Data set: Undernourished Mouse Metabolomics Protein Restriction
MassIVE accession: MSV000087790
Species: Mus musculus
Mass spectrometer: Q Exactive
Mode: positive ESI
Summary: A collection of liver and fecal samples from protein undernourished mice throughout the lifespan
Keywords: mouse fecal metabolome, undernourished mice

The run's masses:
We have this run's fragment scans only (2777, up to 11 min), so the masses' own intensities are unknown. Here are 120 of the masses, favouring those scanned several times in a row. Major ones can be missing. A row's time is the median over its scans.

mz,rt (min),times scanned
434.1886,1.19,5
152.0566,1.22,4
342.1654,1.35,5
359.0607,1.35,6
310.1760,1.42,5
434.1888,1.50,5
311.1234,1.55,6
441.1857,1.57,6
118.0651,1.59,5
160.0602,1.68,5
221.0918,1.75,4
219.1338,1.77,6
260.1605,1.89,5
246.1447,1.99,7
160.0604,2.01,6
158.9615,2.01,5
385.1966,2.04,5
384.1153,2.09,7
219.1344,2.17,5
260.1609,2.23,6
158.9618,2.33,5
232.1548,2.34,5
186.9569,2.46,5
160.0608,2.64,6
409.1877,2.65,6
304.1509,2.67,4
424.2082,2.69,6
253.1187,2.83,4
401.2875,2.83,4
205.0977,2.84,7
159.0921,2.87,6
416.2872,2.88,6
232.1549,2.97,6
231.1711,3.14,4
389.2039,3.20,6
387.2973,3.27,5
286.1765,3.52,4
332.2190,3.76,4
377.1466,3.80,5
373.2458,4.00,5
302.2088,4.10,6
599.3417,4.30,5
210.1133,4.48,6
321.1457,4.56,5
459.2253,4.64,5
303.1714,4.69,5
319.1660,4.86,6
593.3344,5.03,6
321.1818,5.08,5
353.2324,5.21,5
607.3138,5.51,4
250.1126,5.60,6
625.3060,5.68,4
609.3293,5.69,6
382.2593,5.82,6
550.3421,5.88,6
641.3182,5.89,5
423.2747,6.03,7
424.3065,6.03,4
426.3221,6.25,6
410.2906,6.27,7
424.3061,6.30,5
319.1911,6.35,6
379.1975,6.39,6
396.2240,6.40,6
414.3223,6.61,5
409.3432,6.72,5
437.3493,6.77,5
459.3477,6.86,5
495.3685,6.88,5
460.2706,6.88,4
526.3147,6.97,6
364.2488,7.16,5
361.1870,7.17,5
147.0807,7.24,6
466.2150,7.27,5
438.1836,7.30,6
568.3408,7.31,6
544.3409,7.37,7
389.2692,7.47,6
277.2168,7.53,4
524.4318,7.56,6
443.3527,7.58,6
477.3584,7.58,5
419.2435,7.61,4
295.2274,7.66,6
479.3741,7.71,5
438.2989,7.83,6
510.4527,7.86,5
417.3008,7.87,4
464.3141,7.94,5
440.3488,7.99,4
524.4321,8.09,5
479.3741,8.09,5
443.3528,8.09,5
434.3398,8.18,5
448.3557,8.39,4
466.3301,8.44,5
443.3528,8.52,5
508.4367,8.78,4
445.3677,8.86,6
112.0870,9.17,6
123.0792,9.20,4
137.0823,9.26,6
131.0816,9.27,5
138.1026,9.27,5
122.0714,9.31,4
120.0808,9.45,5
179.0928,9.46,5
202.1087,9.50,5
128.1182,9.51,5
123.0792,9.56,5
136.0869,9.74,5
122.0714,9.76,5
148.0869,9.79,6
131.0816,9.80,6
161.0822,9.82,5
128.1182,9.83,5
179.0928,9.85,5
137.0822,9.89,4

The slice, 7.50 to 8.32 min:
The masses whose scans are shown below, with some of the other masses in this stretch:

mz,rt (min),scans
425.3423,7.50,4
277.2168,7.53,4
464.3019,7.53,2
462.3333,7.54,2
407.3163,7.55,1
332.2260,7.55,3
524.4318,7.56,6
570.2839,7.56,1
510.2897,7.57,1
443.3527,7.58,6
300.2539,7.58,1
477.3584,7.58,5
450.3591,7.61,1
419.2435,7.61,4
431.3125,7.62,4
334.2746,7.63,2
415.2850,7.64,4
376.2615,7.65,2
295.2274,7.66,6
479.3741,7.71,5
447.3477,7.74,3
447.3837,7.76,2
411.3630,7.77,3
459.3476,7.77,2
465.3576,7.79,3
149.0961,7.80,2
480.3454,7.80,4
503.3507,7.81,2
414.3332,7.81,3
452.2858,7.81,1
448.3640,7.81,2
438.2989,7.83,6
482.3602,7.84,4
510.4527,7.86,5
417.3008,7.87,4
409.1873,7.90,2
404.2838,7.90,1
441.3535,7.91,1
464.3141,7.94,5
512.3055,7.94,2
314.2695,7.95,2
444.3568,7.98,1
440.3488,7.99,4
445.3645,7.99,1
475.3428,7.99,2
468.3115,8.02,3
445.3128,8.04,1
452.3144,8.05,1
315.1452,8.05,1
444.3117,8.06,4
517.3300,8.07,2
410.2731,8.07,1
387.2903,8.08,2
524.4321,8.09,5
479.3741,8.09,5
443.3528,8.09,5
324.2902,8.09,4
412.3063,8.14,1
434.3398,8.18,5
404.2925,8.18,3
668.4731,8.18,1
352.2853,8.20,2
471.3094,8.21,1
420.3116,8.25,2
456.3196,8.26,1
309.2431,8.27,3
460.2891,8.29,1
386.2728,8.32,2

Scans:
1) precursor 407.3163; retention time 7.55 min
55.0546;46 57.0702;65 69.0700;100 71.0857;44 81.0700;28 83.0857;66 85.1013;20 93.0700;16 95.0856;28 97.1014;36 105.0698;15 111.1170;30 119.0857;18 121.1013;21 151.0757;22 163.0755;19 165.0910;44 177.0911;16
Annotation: Ion formula probably C25H43O4+. Estimated probability 0.69.
Peak assignments:
55.0546 C4H7+
57.0702 C4H9+
69.0700 C5H9+
71.0857 C5H11+
81.0700 C6H9+
83.0857 C6H11+
85.1013 C6H13+
93.0700 C7H9+
95.0856 C7H11+
97.1014 C7H13+
105.0698 C8H9+
111.1170 C8H15+
119.0857 C9H11+
121.1013 C9H13+
151.0757 C9H11O2+
163.0755 C10H11O2+
165.0910 C10H13O2+
177.0911 C11H13O2+

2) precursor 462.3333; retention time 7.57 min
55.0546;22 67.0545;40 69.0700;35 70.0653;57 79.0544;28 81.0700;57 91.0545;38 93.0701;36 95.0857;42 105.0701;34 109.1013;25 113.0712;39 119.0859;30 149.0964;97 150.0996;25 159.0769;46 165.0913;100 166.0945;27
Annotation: Ion C26H44N3O4+, likely [M+H]+ of C26H43N3O4; structure open. Estimated probability 0.91.
Peak assignments:
55.0546 C4H7+
67.0545 C5H7+
69.0700 C5H9+
70.0653 C4H8N+
79.0544 C6H7+
81.0700 C6H9+
91.0545 C7H7+
93.0701 C7H9+
95.0857 C7H11+
105.0701 C8H9+
109.1013 C8H13+
113.0712 C5H9N2O+
119.0859 C9H11+
149.0964 C10H13O+
159.0769 C6H11N2O3+
165.0913 C10H13O2+

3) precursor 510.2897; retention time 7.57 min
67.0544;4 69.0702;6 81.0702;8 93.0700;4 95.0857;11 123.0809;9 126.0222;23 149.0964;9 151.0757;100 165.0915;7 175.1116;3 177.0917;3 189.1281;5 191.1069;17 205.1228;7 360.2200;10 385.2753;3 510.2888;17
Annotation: Ion formula probably C27H44NO6S+. Estimated probability 0.58.
Peak assignments:
67.0544 C5H7+
69.0702 C5H9+
81.0702 C6H9+
95.0857 C7H11+
123.0809 C8H11O+
126.0222 C2H8NO3S+
149.0964 C10H13O+
151.0757 C9H11O2+
165.0915 C10H13O2+
189.1281 C13H17O+
191.1069 C12H15O2+
205.1228 C13H17O2+
360.2200 C18H34NO4S+ loss of C9H10O2
510.2888 precursor

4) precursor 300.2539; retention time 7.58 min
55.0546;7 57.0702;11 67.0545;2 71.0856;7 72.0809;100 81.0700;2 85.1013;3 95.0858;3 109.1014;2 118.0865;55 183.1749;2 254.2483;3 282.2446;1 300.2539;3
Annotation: Ion C17H34NO3+, likely [M+H]+ of C17H33NO3; structure open. Estimated probability 0.98. Likely class: Carboxylic acids and derivatives.
Peak assignments:
55.0546 C4H7+
57.0702 C4H9+
71.0856 C5H11+
72.0809 C4H10N+
118.0865 C5H12NO2+ loss of C12H22O
300.2539 precursor
Possible structures for C17H33NO3 [M+H]+ (probability):
2-(dodecanoylamino)pentanoic acid, CCCCCCCCCCCC(=O)NC(CCC)C(=O)O, p=23%
Val-C12:0, CCCCCCCCCCCC(=O)NC(C(=O)O)C(C)C, p=13%
something else, p=64%

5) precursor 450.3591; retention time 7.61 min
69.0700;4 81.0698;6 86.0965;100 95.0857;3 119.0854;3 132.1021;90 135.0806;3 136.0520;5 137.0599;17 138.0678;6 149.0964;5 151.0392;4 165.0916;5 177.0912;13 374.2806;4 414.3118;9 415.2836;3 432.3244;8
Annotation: Level 3: related to FA 18:2 amide of leucine, with +C3H4O (+56.0262 Da). That gives C27H47NO4 ([M+H]+). The formula is firmer than the structure.
Peak assignments:
69.0700 C5H9+
81.0698 C6H9+
86.0965 C5H12N+
95.0857 C7H11+
119.0854 C9H11+
132.1021 C6H14NO2+
135.0806 C9H11O+
149.0964 C10H13O+

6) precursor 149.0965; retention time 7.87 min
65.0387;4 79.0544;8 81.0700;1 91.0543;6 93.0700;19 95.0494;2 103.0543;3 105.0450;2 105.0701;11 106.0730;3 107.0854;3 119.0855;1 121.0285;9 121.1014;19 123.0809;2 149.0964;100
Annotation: Ion formula C10H13O+; adduct and structure open. Estimated probability 1.00.
Peak assignments:
65.0387 C5H5+ loss of C5H8O
79.0544 C6H7+ loss of C4H6O
81.0700 C6H9+ loss of C4H4O
91.0543 C7H7+ loss of C3H6O
93.0700 C7H9+ loss of C3H4O
95.0494 C6H7O+ loss of C4H6
103.0543 C8H7+ loss of C2H6O
105.0701 C8H9+ loss of C2H4O
107.0854 C8H11+ loss of C2H2O
119.0855 C9H11+ loss of CH2O
121.1014 C9H13+ loss of CO
123.0809 C8H11O+ loss of C2H2
149.0964 precursor

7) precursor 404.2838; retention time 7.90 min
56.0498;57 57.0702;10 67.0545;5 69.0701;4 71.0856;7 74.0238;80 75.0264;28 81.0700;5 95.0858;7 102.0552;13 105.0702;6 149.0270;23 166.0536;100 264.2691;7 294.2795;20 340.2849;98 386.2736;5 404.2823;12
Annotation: Ion C21H42NO4S+, likely [M+H]+ of C21H41NO4S; structure open. Estimated probability 0.99.
Peak assignments:
56.0498 C3H6N+
57.0702 C4H9+
67.0545 C5H7+
69.0701 C5H9+
71.0856 C5H11+
74.0238 C2H4NO2+
81.0700 C6H9+
95.0858 C7H11+
102.0552 C4H8NO2+
105.0702 C8H9+
149.0270 C5H9O3S+
166.0536 C5H12NO3S+
264.2691 C18H34N+ loss of C3H8O4S
294.2795 C19H36NO+ loss of C2H6O3S
340.2849 C20H38NO3+ loss of CH4OS
386.2736 C21H40NO3S+ loss of H2O
404.2823 precursor
Possible structures for C21H41NO4S [M+H]+ (probability):
2-(hexadecanoylamino)-4-methylsulfinylbutanoic acid, CCCCCCCCCCCCCCCC(=O)NC(CCS(C)=O)C(=O)O (in silico), p=16%
something else, p=84%

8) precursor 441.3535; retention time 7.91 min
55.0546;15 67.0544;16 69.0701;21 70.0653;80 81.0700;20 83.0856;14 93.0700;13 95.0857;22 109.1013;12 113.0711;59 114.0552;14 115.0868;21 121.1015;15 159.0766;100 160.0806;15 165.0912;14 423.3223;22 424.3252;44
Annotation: Ion formula probably C24H46N3O4+. The selected precursor is its M+1 isotope peak. Estimated probability 0.65.

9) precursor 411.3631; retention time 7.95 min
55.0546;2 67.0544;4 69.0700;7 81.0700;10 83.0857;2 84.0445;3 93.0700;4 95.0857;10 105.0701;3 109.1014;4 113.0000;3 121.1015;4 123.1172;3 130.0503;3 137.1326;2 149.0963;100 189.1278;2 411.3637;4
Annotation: Ion C29H47O+, likely [M+H]+ of C29H46O; structure open. Estimated probability 0.83.
Peak assignments:
69.0700 C5H9+
81.0700 C6H9+
93.0700 C7H9+
95.0857 C7H11+
121.1015 C9H13+
149.0963 C10H13O+
411.3637 precursor
Possible structures for C29H46O [M+H]+ (probability):
CC(C)=CCCC(C)CCCC(C)=CCCC1(C)CCc2cc(C)c(C)c(C)c2O1, p=13%
CC(C)=CCCC(C)=CCCC(C)CCCC1(C)CCc2c(C)cc(C)c(C)c2O1 (in silico), p=7%
something else, p=80%

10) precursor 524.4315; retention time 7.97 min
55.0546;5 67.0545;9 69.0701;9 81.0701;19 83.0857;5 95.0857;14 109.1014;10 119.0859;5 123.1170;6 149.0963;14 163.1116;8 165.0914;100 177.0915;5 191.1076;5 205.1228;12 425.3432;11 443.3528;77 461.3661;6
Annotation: Ion C31H58NO5+, likely [M+NH4]+ of C31H54O5; structure open. Estimated probability 0.87.
Peak assignments:
55.0546 C4H7+
67.0545 C5H7+
69.0701 C5H9+
81.0701 C6H9+
83.0857 C6H11+
95.0857 C7H11+
109.1014 C8H13+
119.0859 C9H11+
123.1170 C9H15+
149.0963 C10H13O+
163.1116 C11H15O+
165.0914 C10H13O2+
177.0915 C11H13O2+
191.1076 C12H15O2+
205.1228 C13H17O2+
425.3432 C29H45O2+
443.3528 C29H47O3+

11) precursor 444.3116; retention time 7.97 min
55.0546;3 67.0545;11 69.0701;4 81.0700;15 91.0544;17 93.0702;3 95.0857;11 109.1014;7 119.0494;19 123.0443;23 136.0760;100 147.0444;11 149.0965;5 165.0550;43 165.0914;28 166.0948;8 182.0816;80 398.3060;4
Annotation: Tentatively the lipid FA 18:2 amide of tyrosine (C27H41NO4, [M+H]+). Estimated probability 0.58.
Peak assignments:
67.0545 C5H7+
81.0700 C6H9+
91.0544 C7H7+
95.0857 C7H11+
109.1014 C8H13+
119.0494 C8H7O+
123.0443 C7H7O2+
136.0760 C8H10NO+
147.0444 C9H7O2+
149.0965 C10H13O+
165.0550 C9H9O3+
165.0914 C10H13O2+
182.0816 C9H12NO3+

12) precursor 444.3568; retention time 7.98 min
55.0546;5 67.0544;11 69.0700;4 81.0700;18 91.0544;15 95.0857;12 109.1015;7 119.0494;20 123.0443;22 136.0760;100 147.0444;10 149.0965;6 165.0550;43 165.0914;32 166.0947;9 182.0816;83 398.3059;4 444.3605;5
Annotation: Ion formula C29H47O3+; adduct and structure open. Estimated probability 0.90. Likely class: Prenol lipids. The selected precursor is its M+1 isotope peak.

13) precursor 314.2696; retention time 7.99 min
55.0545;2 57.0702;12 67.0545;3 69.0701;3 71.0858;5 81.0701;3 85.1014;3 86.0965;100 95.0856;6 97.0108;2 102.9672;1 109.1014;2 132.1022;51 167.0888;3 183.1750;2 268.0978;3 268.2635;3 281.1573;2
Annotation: Ion C18H36NO3+, likely [M+H]+ of C18H35NO3; structure open. Estimated probability 0.97.
Peak assignments:
57.0702 C4H9+
71.0858 C5H11+
86.0965 C5H12N+
95.0856 C7H11+
132.1022 C6H14NO2+ loss of C12H22O

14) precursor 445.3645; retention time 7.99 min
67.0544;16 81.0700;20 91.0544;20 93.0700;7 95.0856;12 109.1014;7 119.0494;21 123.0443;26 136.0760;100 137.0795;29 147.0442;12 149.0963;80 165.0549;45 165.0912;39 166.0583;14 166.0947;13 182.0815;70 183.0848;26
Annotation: Candidate ion formulas, none certain: C24H49N2O5+, score 0.79. If right, neutral C24H48N2O5, [M+H]+. Assuming C24H49N2O5+: peaks explained: 182.0815 C9H12NO3+, 165.0912 C10H13O2+, 165.0549 C9H9O3+, 149.0963 C10H13O+, 147.0442 C9H7O2+, 136.0760 C8H10NO+, 123.0443 C7H7O2+, 119.0494 C8H7O+, 109.1014 C8H13+, 95.0856 C7H11+, 93.0700 C7H9+, 91.0544 C7H7+, 81.0700 C6H9+, 67.0544 C5H7+.

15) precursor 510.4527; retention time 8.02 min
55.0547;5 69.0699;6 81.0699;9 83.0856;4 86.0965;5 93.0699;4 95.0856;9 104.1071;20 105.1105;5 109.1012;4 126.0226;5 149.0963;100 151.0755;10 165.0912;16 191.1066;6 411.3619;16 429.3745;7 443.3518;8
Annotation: Ion formula probably C31H60NO4+. The call may need more than this one scan. Estimated probability 0.73.
Peak assignments:
55.0547 C4H7+
69.0699 C5H9+
81.0699 C6H9+
86.0965 C5H12N+
93.0699 C7H9+
95.0856 C7H11+
104.1071 C5H14NO+
109.1012 C8H13+
149.0963 C10H13O+
151.0755 C9H11O2+
165.0912 C10H13O2+
191.1066 C12H15O2+
411.3619 C29H47O+
429.3745 C29H49O2+

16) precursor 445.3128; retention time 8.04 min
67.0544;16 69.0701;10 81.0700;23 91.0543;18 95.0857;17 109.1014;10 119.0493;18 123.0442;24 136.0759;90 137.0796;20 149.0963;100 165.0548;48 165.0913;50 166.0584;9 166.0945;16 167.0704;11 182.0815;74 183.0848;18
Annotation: Low-mass fragments fit 149.0963 C10H13O+, 136.0759 C8H10NO+, 123.0442 C7H7O2+, 109.1014 C8H13+, 95.0857 C7H11+, 91.0543 C7H7+, 81.0700 C6H9+, 69.0701 C5H9+, 67.0544 C5H7+. Often a marker: 136.0759 (tyrosine immonium), 91.0543 (benzyl or tropylium); isomers are possible.

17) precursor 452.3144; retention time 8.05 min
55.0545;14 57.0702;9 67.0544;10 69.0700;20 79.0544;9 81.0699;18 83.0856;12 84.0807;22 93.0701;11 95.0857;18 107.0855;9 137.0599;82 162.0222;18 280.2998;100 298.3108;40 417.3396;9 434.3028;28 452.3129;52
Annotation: Likely the lipid LPE O-17:1 (C22H46NO6P, [M+H]+). A better scan would help confirm this. Estimated probability 0.87.
Peak assignments:
55.0545 C4H7+
57.0702 C4H9+
67.0544 C5H7+
69.0700 C5H9+
79.0544 C6H7+
81.0699 C6H9+
83.0856 C6H11+
84.0807 C5H10N+
93.0701 C7H9+
95.0857 C7H11+
107.0855 C8H11+
137.0599 C8H9O2+
280.2998 C19H38N+ loss of C3H9O6P
298.3108 C19H40NO+ loss of C3H7O5P
434.3028 C22H45NO5P+ loss of H2O
452.3129 precursor

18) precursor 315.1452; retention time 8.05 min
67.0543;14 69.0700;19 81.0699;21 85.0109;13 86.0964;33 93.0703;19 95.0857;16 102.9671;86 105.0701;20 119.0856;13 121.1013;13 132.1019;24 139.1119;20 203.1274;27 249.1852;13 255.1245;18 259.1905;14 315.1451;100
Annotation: Neutral losses: C2H4O2 to 255.1245, C6H8O6 to 139.1119. Low-mass fragments fit 139.1119 C9H15O+, 121.1013 C9H13+, 119.0856 C9H11+, 105.0701 C8H9+, 95.0857 C7H11+, 93.0703 C7H9+, 86.0964 C5H12N+, 81.0699 C6H9+, 69.0700 C5H9+, 67.0543 C5H7+. Often a marker: 86.0964 (leucine or isoleucine immonium); isomers are possible.

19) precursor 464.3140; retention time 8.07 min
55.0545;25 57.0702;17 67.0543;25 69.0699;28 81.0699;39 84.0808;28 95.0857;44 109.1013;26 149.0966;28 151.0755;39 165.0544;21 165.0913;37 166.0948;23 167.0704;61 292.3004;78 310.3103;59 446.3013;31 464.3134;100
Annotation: Tentatively the lipid LPE O-18:2 (C23H46NO6P, [M+H]+). Estimated probability 0.59.
Peak assignments:
55.0545 C4H7+
57.0702 C4H9+
67.0543 C5H7+
69.0699 C5H9+
81.0699 C6H9+
84.0808 C5H10N+
95.0857 C7H11+
109.1013 C8H13+
149.0966 C10H13O+
151.0755 C9H11O2+
165.0544 C9H9O3+
165.0913 C10H13O2+
167.0704 C9H11O3+
292.3004 C20H38N+ loss of C3H9O6P
310.3103 C20H40NO+ loss of C3H7O5P
464.3134 precursor

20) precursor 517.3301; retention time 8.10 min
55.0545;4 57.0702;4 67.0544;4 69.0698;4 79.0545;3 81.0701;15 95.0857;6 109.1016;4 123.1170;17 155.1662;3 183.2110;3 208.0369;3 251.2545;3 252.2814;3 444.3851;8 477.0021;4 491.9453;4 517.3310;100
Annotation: Tentatively the lipid PA O-24:3 (C27H49O7P, [M+H]+). A better scan would help confirm this. Estimated probability 0.59.
Peak assignments:
55.0545 C4H7+
57.0702 C4H9+
67.0544 C5H7+
69.0698 C5H9+
79.0545 C6H7+
81.0701 C6H9+
95.0857 C7H11+
109.1016 C8H13+
123.1170 C9H15+
183.2110 C13H27+
517.3310 precursor

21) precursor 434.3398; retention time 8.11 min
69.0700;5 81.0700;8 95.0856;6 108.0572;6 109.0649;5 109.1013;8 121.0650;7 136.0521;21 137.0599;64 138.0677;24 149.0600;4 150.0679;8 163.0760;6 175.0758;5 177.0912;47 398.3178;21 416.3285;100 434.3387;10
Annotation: Neutral losses: H2O to 416.3285, 2 H2O to 398.3178. Candidate ion formulas, none certain: C25H44N3O3+, score 0.60. If right, neutral C25H43N3O3, [M+H]+. Assuming C25H44N3O3+: fragment formulas: 416.3285 C25H42N3O2+, 398.3178 C25H40N3O+, 177.0912 C11H13O2+, 175.0758 C11H11O2+, 163.0760 C10H11O2+, 149.0600 C9H9O2+, 137.0599 C8H9O2+, 121.0650 C8H9O+, 109.1013 C8H13+, 109.0649 C7H9O+, 95.0856 C7H11+, 81.0700 C6H9+, 69.0700 C5H9+.

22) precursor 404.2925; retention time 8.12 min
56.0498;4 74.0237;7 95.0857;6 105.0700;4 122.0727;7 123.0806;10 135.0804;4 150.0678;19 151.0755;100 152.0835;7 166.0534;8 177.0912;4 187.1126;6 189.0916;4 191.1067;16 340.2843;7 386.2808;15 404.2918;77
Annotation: Neutral losses: H2O to 386.2808. Candidate ion formulas, none certain: C23H38N3O3+, score 0.83. If right, neutral C23H37N3O3, [M+H]+. Assuming C23H38N3O3+: assigned ions: 386.2808 C23H36N3O2+, 191.1067 C12H15O2+, 187.1126 C13H15O+, 177.0912 C11H13O2+, 151.0755 C9H11O2+, 135.0804 C9H11O+, 123.0806 C8H11O+, 105.0700 C8H9+, 95.0857 C7H11+, 74.0237 C2H4NO2+, 56.0498 C3H6N+.

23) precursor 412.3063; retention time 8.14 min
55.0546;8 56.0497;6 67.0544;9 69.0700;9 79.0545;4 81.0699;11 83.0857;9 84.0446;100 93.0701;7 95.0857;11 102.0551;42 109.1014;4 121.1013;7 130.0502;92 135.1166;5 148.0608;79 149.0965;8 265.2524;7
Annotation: Tentatively the lipid FA 18:1 amide of glutamic acid (C23H41NO5, [M+H]+). Estimated probability 0.52.
Peak assignments:
55.0546 C4H7+
56.0497 C3H6N+
67.0544 C5H7+
69.0700 C5H9+
79.0545 C6H7+
81.0699 C6H9+
83.0857 C6H11+
84.0446 C4H6NO+
93.0701 C7H9+
95.0857 C7H11+
102.0551 C4H8NO2+
109.1014 C8H13+
121.1013 C9H13+
130.0502 C5H8NO3+
135.1166 C10H15+
148.0608 C5H10NO4+
149.0965 C10H13O+
265.2524 C18H33O+ loss of C5H9NO4

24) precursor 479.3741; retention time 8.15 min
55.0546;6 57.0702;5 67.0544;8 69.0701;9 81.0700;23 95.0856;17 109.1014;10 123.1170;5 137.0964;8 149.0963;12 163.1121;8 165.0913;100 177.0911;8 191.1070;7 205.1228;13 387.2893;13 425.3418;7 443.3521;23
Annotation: Tentatively Cc1c(C)c2c(c(C)c1O)CCC(C)(CCCC(C)CCCC(C)(O)CCC(O)C(C)(C)O)O2 or a related isomer (C29H50O5, [M+H]+). Estimated probability 0.51. Likely class: Prenol lipids.
Peak assignments:
55.0546 C4H7+
57.0702 C4H9+
67.0544 C5H7+
69.0701 C5H9+
81.0700 C6H9+
95.0856 C7H11+
109.1014 C8H13+
123.1170 C9H15+
137.0964 C9H13O+
149.0963 C10H13O+
163.1121 C11H15O+
165.0913 C10H13O2+
177.0911 C11H13O2+
191.1070 C12H15O2+
205.1228 C13H17O2+
425.3418 C29H45O2+ loss of 3 H2O
443.3521 C29H47O3+ loss of 2 H2O
Possible structures for C29H50O5 [M+H]+ (probability):
Cc1c(C)c2c(c(C)c1O)CCC(C)(CCCC(C)CCCC(C)(O)CCC(O)C(C)(C)O)O2, p=12%
CCC(O)C(O)CCC(C)(O)CCCC(C)CCCC1(C)CCc2c(C)c(O)c(C)c(C)c2O1, p=6%
Cc1c(C)c2c(c(C)c1O)CCC(C)(CCCC(CO)CCCC(CO)CCCC(C)CO)O2, p=4%
something else, p=78%

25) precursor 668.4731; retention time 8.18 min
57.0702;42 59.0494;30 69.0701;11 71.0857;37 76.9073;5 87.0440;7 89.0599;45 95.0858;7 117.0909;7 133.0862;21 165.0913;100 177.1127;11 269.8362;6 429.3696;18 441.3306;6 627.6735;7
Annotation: Low-mass fragments fit 133.0862 C6H13O3+, 95.0858 C7H11+, 89.0599 C4H9O2+, 87.0440 C4H7O2+, 71.0857 C5H11+, 69.0701 C5H9+, 59.0494 C3H7O+, 57.0702 C4H9+. Often a marker: 133.0862 (polyethylene glycol unit), 89.0599 (polyethylene glycol unit); isomers are possible.

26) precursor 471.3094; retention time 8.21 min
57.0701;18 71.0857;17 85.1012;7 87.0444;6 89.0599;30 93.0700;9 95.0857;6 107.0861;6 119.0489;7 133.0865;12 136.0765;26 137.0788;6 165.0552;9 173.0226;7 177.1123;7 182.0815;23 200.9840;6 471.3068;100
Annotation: Tentatively the lipid LPG O-16:0 (C22H47O8P, [M+H]+). A better scan would help confirm this. Estimated probability 0.52.
Peak assignments:
57.0701 C4H9+
71.0857 C5H11+
85.1012 C6H13+
87.0444 C4H7O2+
89.0599 C4H9O2+
93.0700 C7H9+
95.0857 C7H11+
107.0861 C8H11+
119.0489 C8H7O+
133.0865 C6H13O3+
165.0552 C9H9O3+
177.1123 C8H17O4+
471.3068 precursor

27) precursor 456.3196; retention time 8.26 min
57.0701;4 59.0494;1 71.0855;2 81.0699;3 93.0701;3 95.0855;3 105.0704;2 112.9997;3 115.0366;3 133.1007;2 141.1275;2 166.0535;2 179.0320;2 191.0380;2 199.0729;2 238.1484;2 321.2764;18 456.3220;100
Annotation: Low-mass fragments fit 141.1275 C9H17O+, 133.1007 C10H13+, 105.0704 C8H9+, 95.0855 C7H11+, 93.0701 C7H9+, 81.0699 C6H9+, 71.0855 C5H11+, 59.0494 C3H7O+, 57.0701 C4H9+.

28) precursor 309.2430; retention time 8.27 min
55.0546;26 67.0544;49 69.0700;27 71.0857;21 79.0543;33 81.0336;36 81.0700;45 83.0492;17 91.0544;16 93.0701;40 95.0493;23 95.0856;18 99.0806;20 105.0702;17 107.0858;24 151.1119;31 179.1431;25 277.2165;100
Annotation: Tentatively the lipid FA 18:3;O methyl ester (C19H32O3, [M+H]+). Estimated probability 0.63.
Peak assignments:
55.0546 C4H7+
67.0544 C5H7+
69.0700 C5H9+
71.0857 C5H11+
79.0543 C6H7+
81.0336 C5H5O+
81.0700 C6H9+
83.0492 C5H7O+
91.0544 C7H7+
93.0701 C7H9+
95.0493 C6H7O+
95.0856 C7H11+
99.0806 C6H11O+
105.0702 C8H9+
107.0858 C8H11+
151.1119 C10H15O+ loss of C9H18O2
179.1431 C12H19O+ loss of C7H14O2
277.2165 C18H29O2+ loss of CH4O

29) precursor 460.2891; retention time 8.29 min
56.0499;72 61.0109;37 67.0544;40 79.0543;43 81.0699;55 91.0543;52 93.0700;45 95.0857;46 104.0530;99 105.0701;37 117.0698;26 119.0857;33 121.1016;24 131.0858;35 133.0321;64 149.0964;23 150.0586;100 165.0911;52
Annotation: Tentatively the lipid FA 22:6 amide of methionine (C27H41NO3S, [M+H]+). Estimated probability 0.68.
Peak assignments:
56.0499 C3H6N+
61.0109 C2H5S+
67.0544 C5H7+
79.0543 C6H7+
81.0699 C6H9+
91.0543 C7H7+
93.0700 C7H9+
95.0857 C7H11+
104.0530 C4H10NS+
105.0701 C8H9+
117.0698 C9H9+
119.0857 C9H11+
121.1016 C9H13+
131.0858 C10H11+
133.0321 C5H9O2S+
149.0964 C10H13O+
150.0586 C5H12NO2S+
165.0911 C10H13O2+

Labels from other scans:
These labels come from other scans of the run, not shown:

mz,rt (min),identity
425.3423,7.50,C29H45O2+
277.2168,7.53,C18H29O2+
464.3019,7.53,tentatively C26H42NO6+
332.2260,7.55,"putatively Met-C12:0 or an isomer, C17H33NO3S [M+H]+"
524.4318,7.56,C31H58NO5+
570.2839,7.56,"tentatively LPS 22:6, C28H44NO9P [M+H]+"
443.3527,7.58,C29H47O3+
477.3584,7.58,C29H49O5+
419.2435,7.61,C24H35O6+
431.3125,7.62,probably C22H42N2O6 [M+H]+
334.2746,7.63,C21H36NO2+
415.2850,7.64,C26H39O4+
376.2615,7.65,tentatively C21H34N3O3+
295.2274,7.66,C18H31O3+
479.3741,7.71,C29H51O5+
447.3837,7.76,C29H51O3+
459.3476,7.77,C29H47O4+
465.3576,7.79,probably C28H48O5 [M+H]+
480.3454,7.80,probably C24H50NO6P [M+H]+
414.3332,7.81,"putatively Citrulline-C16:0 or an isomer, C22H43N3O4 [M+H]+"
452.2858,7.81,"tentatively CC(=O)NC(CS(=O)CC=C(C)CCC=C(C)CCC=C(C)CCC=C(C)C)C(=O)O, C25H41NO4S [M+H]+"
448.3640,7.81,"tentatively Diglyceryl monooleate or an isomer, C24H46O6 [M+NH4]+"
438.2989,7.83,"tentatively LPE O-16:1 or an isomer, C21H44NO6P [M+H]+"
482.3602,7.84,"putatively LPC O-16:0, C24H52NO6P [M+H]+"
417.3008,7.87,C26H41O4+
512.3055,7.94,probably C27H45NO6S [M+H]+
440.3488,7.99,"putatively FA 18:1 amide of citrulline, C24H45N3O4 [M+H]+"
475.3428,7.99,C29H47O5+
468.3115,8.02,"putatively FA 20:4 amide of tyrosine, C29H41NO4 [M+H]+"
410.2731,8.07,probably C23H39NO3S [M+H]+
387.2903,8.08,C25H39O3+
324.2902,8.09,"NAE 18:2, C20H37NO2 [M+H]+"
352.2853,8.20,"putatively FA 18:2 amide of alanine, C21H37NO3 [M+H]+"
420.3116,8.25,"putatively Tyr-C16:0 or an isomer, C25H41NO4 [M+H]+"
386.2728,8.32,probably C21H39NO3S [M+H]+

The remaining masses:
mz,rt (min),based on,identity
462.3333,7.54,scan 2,probably C26H43N3O4 [M+H]+
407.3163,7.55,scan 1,tentatively C25H43O4+
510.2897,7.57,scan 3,tentatively C27H44NO6S+
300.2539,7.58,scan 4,probably C17H33NO3 [M+H]+
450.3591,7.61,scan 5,probably C27H47NO4 [M+H]+
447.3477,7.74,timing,probably [M+H-H2O]+ of the molecule that gives 465.3576 (C28H48O5)
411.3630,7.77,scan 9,probably C29H46O [M+H]+
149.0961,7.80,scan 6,C10H13O+
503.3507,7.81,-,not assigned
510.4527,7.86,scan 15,tentatively C31H60NO4+
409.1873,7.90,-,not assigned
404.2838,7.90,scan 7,probably C21H41NO4S [M+H]+
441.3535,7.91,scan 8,perhaps an isotope peak of C24H46N3O4+
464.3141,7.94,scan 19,"tentatively LPE O-18:2, C23H46NO6P [M+H]+"
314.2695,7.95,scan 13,probably C18H35NO3 [M+H]+
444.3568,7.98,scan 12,perhaps an isotope peak of C29H47O3+
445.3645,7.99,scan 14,not assigned
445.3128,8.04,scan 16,not assigned
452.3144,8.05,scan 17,"likely LPE O-17:1, C22H46NO6P [M+H]+"
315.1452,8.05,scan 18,not assigned
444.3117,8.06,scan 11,"tentatively FA 18:2 amide of tyrosine, C27H41NO4 [M+H]+"
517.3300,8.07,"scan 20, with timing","tentatively PA O-24:3, C27H49O7P [M+H]+, though it may just be [M+K]+ of the molecule that gives 479.3741 (C29H50O5)"
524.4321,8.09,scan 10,probably C31H54O5 [M+NH4]+
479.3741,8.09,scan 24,"tentatively Cc1c(C)c2c(c(C)c1O)CCC(C)(CCCC(C)CCCC(C)(O)CCC(O)C(C)(C)O)O2 or an isomer, C29H50O5 [M+H]+"
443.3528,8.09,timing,probably [M+H-2H2O]+ of the molecule that gives 479.3741 (C29H50O5)
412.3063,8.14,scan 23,"tentatively FA 18:1 amide of glutamic acid, C23H41NO5 [M+H]+"
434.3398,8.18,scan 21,not assigned
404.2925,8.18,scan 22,not assigned
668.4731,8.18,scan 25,not assigned
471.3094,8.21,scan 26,"tentatively LPG O-16:0, C22H47O8P [M+H]+"
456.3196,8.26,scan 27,not assigned
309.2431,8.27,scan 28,"tentatively FA 18:3;O methyl ester, C19H32O3 [M+H]+"
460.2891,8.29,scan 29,"tentatively FA 22:6 amide of methionine, C27H41NO3S [M+H]+"

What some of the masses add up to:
- At 7.79 min, 2 masses probably come from one molecule, C28H48O5: 465.3576 [M+H]+ and 447.3477 [M+H-H2O]+.
- At 8.09 min, 2 masses probably come from one molecule, tentatively Cc1c(C)c2c(c(C)c1O)CCC(C)(CCCC(C)CCCC(C)(O)CCC(O)C(C)(C)O)O2 or an isomer (C29H50O5): 479.3741 [M+H]+ and 443.3528 [M+H-2H2O]+.